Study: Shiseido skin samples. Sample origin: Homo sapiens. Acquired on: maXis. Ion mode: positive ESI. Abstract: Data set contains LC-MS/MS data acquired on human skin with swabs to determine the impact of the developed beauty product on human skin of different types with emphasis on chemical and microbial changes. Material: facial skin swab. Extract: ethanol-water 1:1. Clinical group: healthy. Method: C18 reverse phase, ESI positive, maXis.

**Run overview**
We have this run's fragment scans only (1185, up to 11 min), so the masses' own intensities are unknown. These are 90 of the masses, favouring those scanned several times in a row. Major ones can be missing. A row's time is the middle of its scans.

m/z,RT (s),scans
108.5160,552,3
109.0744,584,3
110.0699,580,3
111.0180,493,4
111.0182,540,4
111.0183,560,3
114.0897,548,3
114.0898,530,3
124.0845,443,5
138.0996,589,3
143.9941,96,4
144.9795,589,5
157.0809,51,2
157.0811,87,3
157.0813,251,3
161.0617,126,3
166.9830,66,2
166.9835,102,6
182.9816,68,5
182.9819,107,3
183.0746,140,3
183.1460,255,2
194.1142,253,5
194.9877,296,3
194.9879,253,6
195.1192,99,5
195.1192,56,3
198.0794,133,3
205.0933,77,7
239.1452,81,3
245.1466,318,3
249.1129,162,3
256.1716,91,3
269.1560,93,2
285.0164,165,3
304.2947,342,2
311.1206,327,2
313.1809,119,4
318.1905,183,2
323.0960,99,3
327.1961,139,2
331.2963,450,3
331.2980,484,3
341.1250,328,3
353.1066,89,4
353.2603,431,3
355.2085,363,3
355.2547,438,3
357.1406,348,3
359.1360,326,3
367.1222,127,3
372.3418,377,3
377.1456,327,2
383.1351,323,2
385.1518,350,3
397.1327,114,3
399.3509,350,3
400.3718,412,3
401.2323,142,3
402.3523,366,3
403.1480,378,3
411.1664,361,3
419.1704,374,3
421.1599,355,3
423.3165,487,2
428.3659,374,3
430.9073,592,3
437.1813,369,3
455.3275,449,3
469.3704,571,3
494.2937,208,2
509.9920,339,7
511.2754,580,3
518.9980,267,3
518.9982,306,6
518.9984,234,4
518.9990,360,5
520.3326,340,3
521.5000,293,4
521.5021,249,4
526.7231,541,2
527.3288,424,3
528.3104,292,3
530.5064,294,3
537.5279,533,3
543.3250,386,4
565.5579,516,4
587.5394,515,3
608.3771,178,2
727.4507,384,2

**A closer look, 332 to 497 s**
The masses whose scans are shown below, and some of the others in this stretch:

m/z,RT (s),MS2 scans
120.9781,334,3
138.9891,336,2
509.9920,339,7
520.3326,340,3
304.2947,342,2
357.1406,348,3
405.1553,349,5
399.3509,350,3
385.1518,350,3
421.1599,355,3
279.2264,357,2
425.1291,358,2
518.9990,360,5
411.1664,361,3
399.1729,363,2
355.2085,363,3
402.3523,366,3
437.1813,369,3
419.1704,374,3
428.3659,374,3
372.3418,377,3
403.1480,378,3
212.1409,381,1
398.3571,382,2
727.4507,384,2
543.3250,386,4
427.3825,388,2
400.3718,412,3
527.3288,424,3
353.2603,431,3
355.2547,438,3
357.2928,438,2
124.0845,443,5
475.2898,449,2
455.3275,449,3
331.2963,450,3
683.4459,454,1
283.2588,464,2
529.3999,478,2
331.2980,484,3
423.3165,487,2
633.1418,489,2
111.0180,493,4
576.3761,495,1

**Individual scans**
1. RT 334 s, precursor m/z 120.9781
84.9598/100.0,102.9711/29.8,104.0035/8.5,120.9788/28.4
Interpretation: Reads as inorganic or metal-containing ion. This scan alone may not settle the call.

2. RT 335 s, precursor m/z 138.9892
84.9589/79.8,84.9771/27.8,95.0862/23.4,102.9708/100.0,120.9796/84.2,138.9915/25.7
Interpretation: Best ion formula, uncertain: C3H7O2S2+. This scan alone may not settle the call.

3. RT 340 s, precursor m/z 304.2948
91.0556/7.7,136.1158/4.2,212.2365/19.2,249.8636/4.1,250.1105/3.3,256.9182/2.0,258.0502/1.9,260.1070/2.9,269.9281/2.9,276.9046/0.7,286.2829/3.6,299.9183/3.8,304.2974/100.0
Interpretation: Neutral losses: H2O to 286.2829. Tentative formulas, best first: C16H38N3O2+ 0.40.

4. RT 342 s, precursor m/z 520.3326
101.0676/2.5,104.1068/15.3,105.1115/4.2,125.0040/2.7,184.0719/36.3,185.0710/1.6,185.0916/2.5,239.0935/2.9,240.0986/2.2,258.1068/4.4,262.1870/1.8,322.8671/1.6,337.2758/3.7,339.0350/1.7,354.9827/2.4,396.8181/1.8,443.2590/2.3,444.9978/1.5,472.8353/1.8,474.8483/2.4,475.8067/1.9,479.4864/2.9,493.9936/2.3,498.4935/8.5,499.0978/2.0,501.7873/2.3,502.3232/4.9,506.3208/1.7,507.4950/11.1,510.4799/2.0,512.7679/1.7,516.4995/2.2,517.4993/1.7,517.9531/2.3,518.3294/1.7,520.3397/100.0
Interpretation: Neutral losses: H2O to 502.3232. Low-mass fragments fit 104.1068 C5H14NO+. Possible markers: 104.1068 (choline).

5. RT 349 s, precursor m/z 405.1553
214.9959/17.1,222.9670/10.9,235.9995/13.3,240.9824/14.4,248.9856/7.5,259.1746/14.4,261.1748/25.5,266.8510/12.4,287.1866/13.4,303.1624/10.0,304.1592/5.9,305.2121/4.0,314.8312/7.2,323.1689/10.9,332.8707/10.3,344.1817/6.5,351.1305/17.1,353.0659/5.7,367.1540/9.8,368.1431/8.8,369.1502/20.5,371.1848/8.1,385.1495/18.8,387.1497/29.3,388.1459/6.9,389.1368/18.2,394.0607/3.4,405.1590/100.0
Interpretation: Neutral losses: HF to 385.1495. Tentative formulas, best first: C20H23F2N4OS+ 0.87. The first would be C20H22F2N4OS as [M+H]+. Under C20H23F2N4OS+: fragment formulas: 387.1497 C20H21F2N4S+, 385.1495 C20H22FN4OS+, 369.1502 C20H19F2N4O+, 351.1305 C18H21F2N2OS+, 304.1592 C17H20F2N3+, 287.1866 C16H23N4O+, 261.1748 C16H22FN2+, 235.9995 C11H4F2NOS+.

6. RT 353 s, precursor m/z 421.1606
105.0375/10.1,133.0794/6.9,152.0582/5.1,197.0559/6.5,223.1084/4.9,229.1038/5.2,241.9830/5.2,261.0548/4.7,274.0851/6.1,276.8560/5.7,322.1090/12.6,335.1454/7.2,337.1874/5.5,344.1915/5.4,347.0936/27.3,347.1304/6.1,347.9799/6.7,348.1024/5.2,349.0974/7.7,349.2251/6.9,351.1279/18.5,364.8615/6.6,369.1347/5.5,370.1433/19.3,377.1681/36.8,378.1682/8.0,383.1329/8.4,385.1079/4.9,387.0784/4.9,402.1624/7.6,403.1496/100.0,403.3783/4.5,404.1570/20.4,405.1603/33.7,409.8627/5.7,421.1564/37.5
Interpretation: Neutral losses: H2O to 403.1496, CO2 to 377.1681.

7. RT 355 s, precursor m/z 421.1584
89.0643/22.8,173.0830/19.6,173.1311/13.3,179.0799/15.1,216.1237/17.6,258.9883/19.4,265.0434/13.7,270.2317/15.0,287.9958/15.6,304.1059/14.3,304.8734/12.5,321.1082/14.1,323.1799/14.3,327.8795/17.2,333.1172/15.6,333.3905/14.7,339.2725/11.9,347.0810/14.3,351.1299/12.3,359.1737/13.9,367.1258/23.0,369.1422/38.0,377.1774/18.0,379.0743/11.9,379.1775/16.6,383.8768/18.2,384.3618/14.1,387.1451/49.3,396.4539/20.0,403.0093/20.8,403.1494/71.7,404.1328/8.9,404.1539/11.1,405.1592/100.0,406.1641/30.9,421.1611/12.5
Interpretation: Neutral losses: H2O to 403.1494, 3 H2O to 367.1258, H3PO4 to 323.1799. Tentative formulas, best first: C21H23F2N2O5+ 0.11.

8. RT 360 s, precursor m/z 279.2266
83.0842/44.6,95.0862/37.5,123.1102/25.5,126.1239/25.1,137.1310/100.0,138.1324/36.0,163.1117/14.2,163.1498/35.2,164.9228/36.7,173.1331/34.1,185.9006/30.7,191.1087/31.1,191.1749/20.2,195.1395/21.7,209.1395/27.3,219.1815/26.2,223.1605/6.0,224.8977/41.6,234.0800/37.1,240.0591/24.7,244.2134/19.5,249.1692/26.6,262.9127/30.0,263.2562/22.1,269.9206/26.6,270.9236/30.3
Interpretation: Low-mass fragments fit 83.0842 C6H11+.

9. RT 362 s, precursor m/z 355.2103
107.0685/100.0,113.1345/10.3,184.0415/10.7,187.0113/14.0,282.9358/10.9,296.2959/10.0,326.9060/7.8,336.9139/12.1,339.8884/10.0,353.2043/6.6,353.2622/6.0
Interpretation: Low-mass fragments fit 113.1345 C8H17+, 107.0685 C4H11O3+.

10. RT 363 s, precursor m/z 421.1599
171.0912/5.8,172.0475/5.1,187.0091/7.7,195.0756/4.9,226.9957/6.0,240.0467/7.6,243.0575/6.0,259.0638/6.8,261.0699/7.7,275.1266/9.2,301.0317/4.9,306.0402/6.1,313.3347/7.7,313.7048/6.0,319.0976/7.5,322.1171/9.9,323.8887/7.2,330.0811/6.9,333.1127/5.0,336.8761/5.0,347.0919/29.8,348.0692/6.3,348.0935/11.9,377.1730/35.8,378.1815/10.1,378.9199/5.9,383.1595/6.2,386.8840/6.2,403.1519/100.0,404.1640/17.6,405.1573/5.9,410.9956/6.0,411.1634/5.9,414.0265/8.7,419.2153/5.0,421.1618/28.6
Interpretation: Neutral losses: H2O to 403.1519, CO2 to 377.1730.

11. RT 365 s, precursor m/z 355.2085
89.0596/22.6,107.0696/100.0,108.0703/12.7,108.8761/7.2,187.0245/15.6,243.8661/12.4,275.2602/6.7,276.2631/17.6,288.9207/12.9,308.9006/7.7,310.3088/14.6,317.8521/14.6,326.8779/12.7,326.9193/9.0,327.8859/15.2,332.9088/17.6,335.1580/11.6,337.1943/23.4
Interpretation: Low-mass fragments fit 107.0696 C4H11O3+, 89.0596 C4H9O2+. Possible markers: 89.0596 (polyethylene glycol unit). Tentative formulas, best first: C14H31N2O8+ 0.21; C19H31O6+ 0.09.

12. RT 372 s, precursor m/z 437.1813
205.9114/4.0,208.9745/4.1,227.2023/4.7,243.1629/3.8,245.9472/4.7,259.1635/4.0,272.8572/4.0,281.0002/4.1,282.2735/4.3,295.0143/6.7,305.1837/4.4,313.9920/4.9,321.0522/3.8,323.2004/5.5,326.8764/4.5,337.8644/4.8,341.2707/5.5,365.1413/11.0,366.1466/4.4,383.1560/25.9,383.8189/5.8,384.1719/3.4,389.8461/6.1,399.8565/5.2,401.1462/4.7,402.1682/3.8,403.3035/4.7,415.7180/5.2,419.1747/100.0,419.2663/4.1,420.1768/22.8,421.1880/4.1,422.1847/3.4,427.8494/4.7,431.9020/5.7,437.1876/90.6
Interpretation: Tentative formulas, best first: C23H25N4O5+ 0.14.

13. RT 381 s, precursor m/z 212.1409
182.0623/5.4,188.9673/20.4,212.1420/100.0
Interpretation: Best ion formula, uncertain: C15H18N+. This scan alone may not settle the call.

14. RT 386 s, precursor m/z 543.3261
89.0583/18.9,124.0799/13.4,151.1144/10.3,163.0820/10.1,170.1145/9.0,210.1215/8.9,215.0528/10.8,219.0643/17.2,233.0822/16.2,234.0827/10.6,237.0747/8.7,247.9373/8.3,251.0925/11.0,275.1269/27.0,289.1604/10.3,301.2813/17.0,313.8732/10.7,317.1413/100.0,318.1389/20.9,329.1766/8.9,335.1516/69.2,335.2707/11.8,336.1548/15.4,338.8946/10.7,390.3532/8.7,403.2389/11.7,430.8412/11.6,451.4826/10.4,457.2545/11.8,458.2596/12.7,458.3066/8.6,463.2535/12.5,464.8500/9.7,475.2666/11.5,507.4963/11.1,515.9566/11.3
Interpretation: Neutral losses: C5H8 to 475.2666. Low-mass fragments fit 89.0583 C4H9O2+. Possible markers: 89.0583 (polyethylene glycol unit).

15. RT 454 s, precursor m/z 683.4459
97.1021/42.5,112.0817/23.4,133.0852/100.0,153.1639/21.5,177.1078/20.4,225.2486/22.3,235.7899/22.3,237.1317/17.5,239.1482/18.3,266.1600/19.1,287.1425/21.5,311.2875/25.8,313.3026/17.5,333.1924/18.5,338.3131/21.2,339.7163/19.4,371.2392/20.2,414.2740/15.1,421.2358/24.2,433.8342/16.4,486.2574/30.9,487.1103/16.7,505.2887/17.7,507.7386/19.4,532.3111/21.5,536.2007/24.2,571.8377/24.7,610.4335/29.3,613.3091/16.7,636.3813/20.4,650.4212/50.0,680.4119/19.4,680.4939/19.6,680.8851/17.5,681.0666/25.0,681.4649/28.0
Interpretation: Low-mass fragments fit 153.1639 C11H21+, 97.1021 C7H13+.

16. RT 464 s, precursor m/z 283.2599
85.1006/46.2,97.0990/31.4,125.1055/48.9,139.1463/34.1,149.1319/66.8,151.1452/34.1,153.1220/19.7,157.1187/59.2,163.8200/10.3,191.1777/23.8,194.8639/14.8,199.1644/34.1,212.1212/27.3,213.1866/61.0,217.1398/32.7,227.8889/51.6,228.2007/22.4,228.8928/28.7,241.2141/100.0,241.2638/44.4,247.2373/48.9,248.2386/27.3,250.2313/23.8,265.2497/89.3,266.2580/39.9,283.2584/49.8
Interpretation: Ion formula C18H35O2+; adduct and structure open. This scan alone may not settle the call.

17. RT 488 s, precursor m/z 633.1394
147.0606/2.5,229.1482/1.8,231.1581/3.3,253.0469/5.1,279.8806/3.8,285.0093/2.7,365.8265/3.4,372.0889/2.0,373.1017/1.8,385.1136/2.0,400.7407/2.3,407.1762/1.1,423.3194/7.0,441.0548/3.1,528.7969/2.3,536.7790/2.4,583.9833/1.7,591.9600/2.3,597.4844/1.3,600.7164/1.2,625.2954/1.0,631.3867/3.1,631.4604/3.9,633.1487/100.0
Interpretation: Best ion formula, uncertain: C27H30NaO16+. This scan alone may not settle the call.

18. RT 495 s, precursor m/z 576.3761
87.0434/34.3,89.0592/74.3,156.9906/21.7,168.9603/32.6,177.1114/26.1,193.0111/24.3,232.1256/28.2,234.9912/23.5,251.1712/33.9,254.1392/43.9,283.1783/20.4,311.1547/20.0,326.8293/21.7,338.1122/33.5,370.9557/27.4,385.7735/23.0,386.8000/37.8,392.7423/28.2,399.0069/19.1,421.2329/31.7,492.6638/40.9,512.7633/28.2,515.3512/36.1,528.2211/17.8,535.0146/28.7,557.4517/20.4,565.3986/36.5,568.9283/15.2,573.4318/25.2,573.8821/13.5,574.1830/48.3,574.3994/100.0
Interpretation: Low-mass fragments fit 89.0592 C4H9O2+, 87.0434 C4H7O2+. Possible markers: 89.0592 (polyethylene glycol unit).

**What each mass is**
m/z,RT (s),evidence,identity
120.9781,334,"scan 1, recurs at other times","probably an inorganic or metal-containing ion (perhaps background, or a peak's tail)"
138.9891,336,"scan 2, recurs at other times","tentatively C3H7O2S2+ (perhaps background, or a peak's tail)"
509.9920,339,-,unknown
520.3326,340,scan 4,unknown
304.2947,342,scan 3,unknown
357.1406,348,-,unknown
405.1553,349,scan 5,unknown
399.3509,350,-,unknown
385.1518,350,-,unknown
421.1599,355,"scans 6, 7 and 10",unknown
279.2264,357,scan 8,unknown
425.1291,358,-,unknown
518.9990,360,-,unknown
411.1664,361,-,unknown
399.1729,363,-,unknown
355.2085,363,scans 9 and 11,unknown
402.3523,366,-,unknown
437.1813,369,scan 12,unknown
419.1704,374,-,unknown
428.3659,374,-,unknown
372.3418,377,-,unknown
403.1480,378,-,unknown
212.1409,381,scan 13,tentatively C15H18N+
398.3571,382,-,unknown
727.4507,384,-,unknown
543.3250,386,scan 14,unknown
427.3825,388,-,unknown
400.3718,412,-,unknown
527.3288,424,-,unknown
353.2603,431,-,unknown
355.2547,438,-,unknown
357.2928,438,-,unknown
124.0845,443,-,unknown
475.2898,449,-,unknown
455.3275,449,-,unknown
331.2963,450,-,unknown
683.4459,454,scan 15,unknown
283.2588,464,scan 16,probably C18H35O2+
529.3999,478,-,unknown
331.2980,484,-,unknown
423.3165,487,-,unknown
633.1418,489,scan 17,tentatively C27H30NaO16+
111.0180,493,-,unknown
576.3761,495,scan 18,unknown